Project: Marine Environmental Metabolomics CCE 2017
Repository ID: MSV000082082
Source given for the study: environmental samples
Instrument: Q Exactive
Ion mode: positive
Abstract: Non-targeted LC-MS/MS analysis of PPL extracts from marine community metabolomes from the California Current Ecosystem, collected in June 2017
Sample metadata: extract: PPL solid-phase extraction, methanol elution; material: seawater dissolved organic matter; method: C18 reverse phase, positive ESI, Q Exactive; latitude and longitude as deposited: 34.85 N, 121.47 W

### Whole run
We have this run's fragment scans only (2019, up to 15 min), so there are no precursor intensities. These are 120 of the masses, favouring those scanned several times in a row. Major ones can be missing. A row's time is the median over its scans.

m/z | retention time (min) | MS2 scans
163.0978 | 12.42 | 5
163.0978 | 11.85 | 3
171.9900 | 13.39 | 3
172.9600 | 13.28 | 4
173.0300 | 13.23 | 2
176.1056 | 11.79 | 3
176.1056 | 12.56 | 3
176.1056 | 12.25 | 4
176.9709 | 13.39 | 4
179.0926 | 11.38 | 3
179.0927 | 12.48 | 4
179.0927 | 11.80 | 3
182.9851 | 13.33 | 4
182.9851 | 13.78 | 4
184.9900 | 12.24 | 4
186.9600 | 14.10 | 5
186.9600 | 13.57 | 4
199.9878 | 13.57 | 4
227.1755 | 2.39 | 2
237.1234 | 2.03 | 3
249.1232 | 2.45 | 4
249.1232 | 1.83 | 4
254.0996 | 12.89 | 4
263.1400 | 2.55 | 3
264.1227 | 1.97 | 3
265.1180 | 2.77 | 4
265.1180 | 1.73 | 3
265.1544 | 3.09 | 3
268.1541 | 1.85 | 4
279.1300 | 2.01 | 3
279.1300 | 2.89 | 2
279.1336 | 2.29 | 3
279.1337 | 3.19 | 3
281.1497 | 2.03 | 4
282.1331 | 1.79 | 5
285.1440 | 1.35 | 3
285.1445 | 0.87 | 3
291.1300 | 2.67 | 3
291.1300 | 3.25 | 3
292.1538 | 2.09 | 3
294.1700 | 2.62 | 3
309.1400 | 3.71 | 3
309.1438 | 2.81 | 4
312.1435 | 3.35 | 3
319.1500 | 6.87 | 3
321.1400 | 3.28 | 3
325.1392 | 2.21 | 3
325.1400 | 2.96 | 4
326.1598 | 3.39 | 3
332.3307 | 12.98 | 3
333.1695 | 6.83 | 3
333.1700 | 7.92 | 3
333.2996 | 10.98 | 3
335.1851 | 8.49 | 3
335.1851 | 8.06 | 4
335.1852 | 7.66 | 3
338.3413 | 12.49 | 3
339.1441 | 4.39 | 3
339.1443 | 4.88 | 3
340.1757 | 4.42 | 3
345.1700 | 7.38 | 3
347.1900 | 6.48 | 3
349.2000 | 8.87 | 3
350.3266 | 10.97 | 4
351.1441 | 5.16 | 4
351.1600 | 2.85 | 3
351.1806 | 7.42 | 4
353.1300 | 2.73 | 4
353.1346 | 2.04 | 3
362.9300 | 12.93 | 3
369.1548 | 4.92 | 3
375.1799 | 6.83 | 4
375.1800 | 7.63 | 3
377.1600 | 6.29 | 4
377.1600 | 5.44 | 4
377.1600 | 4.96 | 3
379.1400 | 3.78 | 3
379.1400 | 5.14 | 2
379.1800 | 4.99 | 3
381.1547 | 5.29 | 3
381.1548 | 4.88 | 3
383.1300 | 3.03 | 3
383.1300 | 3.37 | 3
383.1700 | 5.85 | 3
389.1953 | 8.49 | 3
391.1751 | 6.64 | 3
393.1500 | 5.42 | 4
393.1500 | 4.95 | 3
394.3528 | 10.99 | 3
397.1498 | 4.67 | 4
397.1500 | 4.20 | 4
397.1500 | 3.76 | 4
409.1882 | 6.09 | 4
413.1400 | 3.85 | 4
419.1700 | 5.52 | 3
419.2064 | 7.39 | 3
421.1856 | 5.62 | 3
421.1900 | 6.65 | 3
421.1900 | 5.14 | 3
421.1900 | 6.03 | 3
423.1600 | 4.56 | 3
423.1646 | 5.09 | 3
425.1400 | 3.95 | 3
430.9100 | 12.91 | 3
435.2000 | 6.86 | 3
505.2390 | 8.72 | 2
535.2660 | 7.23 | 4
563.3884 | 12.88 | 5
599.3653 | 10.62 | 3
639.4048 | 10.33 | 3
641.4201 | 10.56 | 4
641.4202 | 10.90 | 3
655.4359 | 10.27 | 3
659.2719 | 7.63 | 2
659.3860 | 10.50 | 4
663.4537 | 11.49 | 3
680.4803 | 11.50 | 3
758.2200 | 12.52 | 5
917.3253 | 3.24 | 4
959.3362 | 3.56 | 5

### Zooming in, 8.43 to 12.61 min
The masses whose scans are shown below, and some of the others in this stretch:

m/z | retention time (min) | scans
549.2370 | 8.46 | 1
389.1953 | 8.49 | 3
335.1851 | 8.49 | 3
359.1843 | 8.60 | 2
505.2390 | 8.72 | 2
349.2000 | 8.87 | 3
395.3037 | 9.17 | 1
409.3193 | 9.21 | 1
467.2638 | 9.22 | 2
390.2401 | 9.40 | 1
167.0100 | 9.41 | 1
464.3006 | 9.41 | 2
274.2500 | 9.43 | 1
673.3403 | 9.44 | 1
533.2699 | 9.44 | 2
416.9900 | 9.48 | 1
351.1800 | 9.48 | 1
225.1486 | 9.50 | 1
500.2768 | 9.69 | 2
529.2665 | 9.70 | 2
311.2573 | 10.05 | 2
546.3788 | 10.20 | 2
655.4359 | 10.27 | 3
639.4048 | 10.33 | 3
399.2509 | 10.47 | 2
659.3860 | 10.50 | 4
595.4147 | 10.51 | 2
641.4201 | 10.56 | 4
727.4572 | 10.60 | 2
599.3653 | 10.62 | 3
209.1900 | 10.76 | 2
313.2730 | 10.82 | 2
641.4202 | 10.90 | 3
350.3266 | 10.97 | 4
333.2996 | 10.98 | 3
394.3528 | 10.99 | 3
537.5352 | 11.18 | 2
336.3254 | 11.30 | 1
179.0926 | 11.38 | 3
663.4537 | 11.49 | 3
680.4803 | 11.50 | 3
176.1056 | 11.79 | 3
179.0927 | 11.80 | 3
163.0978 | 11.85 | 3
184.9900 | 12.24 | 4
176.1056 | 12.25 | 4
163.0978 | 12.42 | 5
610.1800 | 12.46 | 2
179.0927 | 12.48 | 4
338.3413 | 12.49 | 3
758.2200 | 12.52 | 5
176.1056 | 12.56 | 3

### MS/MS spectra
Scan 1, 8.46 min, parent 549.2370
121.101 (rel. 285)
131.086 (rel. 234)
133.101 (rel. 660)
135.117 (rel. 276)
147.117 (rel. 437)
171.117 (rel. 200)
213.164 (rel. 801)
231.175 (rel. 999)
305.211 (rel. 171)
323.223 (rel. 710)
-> Low-mass fragments fit 171.117 C13H15+, 147.117 C11H15+, 135.117 C10H15+, 131.086 C10H11+, 121.101 C9H13+.

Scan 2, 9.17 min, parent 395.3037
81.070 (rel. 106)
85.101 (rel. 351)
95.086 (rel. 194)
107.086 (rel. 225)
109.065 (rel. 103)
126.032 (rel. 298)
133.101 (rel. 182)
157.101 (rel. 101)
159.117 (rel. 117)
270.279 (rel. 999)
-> Low-mass fragments fit 109.065 C7H9O+, 107.086 C8H11+, 95.086 C7H11+, 85.101 C6H13+, 81.070 C6H9+.

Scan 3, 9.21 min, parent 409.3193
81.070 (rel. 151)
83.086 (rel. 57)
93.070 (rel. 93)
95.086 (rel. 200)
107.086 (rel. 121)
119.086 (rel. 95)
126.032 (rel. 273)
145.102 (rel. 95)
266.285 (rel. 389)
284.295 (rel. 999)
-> Low-mass fragments fit 119.086 C9H11+, 107.086 C8H11+, 95.086 C7H11+, 93.070 C7H9+, 83.086 C6H11+, 81.070 C6H9+.

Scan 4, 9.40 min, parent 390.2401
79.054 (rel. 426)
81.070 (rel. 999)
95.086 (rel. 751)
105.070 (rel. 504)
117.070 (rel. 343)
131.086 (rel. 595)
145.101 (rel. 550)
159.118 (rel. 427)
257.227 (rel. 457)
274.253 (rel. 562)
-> Low-mass fragments fit 131.086 C10H11+, 117.070 C9H9+, 105.070 C8H9+, 95.086 C7H11+, 81.070 C6H9+, 79.054 C6H7+.

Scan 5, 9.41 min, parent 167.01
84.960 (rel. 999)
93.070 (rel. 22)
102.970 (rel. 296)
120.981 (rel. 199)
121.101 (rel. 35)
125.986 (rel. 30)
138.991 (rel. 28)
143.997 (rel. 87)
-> Probably not a sample metabolite as such: calcium adduct ion, CaC3H8N2O2Na+. Estimated probability 0.86.

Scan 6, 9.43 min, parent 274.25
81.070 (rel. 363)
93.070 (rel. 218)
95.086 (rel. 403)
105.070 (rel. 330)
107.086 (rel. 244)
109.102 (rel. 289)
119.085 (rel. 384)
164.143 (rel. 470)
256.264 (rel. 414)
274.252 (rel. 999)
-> Low-mass fragments fit 109.102 C8H13+, 95.086 C7H11+, 81.070 C6H9+.

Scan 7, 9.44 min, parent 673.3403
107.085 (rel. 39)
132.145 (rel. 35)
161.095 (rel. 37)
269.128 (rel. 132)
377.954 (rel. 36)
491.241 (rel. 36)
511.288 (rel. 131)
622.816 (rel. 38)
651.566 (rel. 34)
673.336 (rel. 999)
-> Low-mass fragments fit 107.085 C8H11+.

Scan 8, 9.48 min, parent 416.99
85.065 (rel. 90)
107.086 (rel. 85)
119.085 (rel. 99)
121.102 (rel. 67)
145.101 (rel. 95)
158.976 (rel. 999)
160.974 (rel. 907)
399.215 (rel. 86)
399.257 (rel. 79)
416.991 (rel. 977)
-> Reads as inorganic or metal-containing ion. A better scan would help confirm this. Estimated probability 0.78.

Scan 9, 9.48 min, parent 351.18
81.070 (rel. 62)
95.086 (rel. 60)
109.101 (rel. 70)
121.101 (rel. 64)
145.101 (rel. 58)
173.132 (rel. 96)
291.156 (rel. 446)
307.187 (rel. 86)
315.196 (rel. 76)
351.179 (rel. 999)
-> Low-mass fragments fit 173.132 C13H17+, 121.101 C9H13+, 109.101 C8H13+, 95.086 C7H11+, 81.070 C6H9+.

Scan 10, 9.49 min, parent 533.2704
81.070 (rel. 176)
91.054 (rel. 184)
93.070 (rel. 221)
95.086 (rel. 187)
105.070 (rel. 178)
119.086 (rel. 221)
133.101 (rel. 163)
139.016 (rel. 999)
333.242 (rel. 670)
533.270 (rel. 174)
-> Low-mass fragments fit 119.086 C9H11+, 105.070 C8H9+, 95.086 C7H11+, 93.070 C7H9+, 91.054 C7H7+, 81.070 C6H9+.

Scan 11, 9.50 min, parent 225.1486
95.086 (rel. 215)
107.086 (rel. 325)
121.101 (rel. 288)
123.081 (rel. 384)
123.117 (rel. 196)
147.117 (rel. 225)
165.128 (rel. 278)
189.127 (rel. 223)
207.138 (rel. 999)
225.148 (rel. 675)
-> Low-mass fragments fit 165.128 C11H17O+, 147.117 C11H15+, 123.117 C9H15+, 123.081 C8H11O+, 121.101 C9H13+, 107.086 C8H11+, 95.086 C7H11+.

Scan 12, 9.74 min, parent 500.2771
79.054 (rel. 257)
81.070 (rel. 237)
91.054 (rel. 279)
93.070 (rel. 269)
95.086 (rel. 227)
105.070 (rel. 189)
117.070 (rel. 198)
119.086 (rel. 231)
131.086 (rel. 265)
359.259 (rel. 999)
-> lysophosphatidylethanolamine; LPE 20:5; C25H42NO7P; [M+H]+.
Assigned peaks: m/z 359.259 C23H35O3+ | m/z 131.086 C10H11+ | m/z 119.086 C9H11+ | m/z 117.070 C9H9+ | m/z 105.070 C8H9+ | m/z 95.086 C7H11+ | m/z 93.070 C7H9+ | m/z 91.054 C7H7+ | m/z 81.070 C6H9+ | m/z 79.054 C6H7+

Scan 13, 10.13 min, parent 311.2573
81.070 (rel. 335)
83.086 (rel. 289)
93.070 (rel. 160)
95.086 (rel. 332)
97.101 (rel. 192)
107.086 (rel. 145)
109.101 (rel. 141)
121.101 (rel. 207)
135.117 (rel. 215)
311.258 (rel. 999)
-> Level 3: C19H34O3 | [M+H]+ | S-Methoprene or isomer | C(=O)(C=C(C)C=CCC(C)CCCC(C)(C)OC)OC(C)C Alternative with the same formula: COC(C)(C)CCCC(C)C=CC=C(C)CC(=O)OC(C)C. Compound class: Lipids and lipid-like molecules > Prenol lipids.
Assigned peaks: m/z 311.258 C19H35O3+ (precursor) | m/z 135.117 C10H15+ | m/z 121.101 C9H13+ | m/z 109.101 C8H13+ | m/z 107.086 C8H11+ | m/z 97.101 C7H13+ | m/z 95.086 C7H11+ | m/z 93.070 C7H9+ | m/z 83.086 C6H11+ | m/z 81.070 C6H9+

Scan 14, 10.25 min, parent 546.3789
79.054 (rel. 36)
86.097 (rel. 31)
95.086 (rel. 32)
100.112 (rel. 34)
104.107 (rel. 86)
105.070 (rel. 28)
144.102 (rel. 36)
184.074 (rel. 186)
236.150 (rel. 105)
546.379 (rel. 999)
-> [M+H]+ of LDGTS 22:6, C32H51NO6 (rule-based lipid annotation).
Assigned peaks: m/z 546.379 C32H52NO6+ (precursor) | m/z 236.150 C10H22NO5+ | m/z 144.102 C7H14NO2+ | m/z 105.070 C8H9+ | m/z 100.112 C6H14N+ | m/z 95.086 C7H11+ | m/z 79.054 C6H7+

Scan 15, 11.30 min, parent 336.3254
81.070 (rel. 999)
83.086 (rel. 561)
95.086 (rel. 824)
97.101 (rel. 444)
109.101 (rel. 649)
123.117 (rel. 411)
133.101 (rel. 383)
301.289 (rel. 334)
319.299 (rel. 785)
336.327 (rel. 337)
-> Low-mass fragments fit 123.117 C9H15+, 109.101 C8H13+, 97.101 C7H13+, 95.086 C7H11+, 83.086 C6H11+, 81.070 C6H9+.

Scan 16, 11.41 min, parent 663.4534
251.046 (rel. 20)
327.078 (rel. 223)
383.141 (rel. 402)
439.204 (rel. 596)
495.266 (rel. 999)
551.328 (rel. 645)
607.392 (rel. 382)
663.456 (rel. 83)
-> Neutral formula C42H63O4P ([M+H]+); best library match Tris(2,4-di-tert-butylphenyl)phosphate, SMILES CC(C)(C)c1ccc(OP(=O)(Oc2ccc(C(C)(C)C)cc2C(C)(C)C)Oc2ccc(C(C)(C)C)cc2C(C)(C)C)c(C(C)(C)C)c1. (Organic acids and derivatives / Organic phosphoric acids and derivatives).
Assigned peaks: m/z 663.456 C42H64O4P+ (precursor) | m/z 607.392 C38H56O4P+ loss of C4H8 | m/z 551.328 C34H48O4P+ | m/z 495.266 C30H40O4P+ | m/z 439.204 C26H32O4P+ | m/z 383.141 C22H24O4P+

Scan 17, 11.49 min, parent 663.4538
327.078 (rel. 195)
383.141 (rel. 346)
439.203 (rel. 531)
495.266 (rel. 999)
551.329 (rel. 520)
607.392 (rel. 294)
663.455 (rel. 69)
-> [M+H]+, C42H63O4P, CC(C)(C)c1ccc(OP(=O)(Oc2ccc(C(C)(C)C)cc2C(C)(C)C)Oc2ccc(C(C)(C)C)cc2C(C)(C)C)c(C(C)(C)C)c1, Tris(2,4-di-tert-butylphenyl)phosphate [level 2]. Belongs to Organic phosphoric acids and derivatives.
Assigned peaks: m/z 663.455 C42H64O4P+ (precursor) | m/z 607.392 C38H56O4P+ loss of C4H8 | m/z 551.329 C34H48O4P+ | m/z 495.266 C30H40O4P+ | m/z 439.203 C26H32O4P+ | m/z 383.141 C22H24O4P+

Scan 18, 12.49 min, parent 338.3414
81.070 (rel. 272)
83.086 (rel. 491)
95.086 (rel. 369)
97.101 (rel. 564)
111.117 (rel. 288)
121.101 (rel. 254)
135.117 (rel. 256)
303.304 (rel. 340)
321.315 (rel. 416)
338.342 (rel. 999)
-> Lipid FA 22:1 amide (C22H43NO, [M+H]+), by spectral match. Class: fatty acid amide.
Assigned peaks: m/z 338.342 C22H44NO+ (precursor) | m/z 321.315 C22H41O+ loss of NH3 | m/z 303.304 C22H39+ loss of H2O + NH3 | m/z 135.117 C10H15+ | m/z 121.101 C9H13+ | m/z 111.117 C8H15+ | m/z 97.101 C7H13+ | m/z 95.086 C7H11+ | m/z 83.086 C6H11+ | m/z 81.070 C6H9+

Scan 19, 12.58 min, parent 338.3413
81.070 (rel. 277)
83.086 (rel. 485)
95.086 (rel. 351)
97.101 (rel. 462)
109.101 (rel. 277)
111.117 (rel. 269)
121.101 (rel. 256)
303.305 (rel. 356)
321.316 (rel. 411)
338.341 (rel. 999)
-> [M+H]+ of C22H43NO; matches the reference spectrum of NCCCCCCCCCCCCCCCC(=O)C1CCCCC1. Alternative with the same formula: FA 22:1 amide.
Assigned peaks: m/z 338.341 C22H44NO+ (precursor) | m/z 321.316 C22H41O+ loss of NH3 | m/z 303.305 C22H39+ loss of H2O + NH3 | m/z 121.101 C9H13+ | m/z 111.117 C8H15+ | m/z 109.101 C8H13+ | m/z 97.101 C7H13+ | m/z 95.086 C7H11+ | m/z 83.086 C6H11+ | m/z 81.070 C6H9+

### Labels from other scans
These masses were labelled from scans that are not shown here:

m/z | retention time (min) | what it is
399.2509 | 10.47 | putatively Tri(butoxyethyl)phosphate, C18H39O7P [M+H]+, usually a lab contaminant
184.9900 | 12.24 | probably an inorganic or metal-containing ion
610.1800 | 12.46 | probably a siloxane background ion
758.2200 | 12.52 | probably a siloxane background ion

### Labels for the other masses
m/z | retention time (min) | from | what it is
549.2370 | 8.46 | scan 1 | unknown
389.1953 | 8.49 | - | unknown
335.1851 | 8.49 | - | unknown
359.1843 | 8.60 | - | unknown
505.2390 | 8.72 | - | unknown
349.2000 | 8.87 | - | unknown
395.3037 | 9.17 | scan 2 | unknown
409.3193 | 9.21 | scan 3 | unknown
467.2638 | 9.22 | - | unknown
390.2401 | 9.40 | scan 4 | unknown
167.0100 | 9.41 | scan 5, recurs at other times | probably a calcium adduct ion (perhaps background, or a peak's tail)
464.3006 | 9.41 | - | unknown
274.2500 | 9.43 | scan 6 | unknown
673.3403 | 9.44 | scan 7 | unknown
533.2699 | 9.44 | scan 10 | unknown
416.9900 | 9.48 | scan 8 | probably an inorganic or metal-containing ion
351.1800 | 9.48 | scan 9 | unknown
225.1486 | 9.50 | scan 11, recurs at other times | unknown (perhaps background, or a peak's tail)
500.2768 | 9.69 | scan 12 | LPE 20:5, C25H42NO7P [M+H]+
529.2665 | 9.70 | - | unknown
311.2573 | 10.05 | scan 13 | tentatively S-Methoprene or an isomer, C19H34O3 [M+H]+
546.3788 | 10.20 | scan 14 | LDGTS 22:6, C32H51NO6 [M+H]+
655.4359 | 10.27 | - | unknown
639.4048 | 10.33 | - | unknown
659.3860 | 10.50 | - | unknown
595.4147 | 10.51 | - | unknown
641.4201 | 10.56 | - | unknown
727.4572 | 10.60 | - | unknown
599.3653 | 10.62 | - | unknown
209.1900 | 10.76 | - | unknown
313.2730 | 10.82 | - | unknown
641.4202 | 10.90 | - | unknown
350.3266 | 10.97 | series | likely an ethoxylated polymer, one of a series 44.026 Da apart in neutral mass
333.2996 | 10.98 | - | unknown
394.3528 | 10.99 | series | likely an ethoxylated polymer, one of a series 44.026 Da apart in neutral mass
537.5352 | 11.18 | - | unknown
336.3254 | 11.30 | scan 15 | unknown
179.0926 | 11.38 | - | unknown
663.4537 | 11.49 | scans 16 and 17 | putatively Tris(2,4-di-tert-butylphenyl)phosphate, C42H63O4P [M+H]+, usually a lab contaminant
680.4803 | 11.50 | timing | probably [M+NH4]+ of the molecule that gives 663.4537 (putatively Tris(2,4-di-tert-butylphenyl)phosphate), usually a lab contaminant
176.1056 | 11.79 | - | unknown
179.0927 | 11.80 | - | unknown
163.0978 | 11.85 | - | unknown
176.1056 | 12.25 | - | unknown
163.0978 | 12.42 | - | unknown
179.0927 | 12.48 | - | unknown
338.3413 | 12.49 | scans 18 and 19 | putatively FA 22:1 amide, C22H43NO [M+H]+, usually a lab contaminant
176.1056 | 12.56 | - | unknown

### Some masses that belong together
- At 11.49 min, 2 masses probably come from one molecule, putatively Tris(2,4-di-tert-butylphenyl)phosphate (C42H63O4P), usually a lab contaminant: 663.4537 [M+H]+ and 680.4803 [M+NH4]+.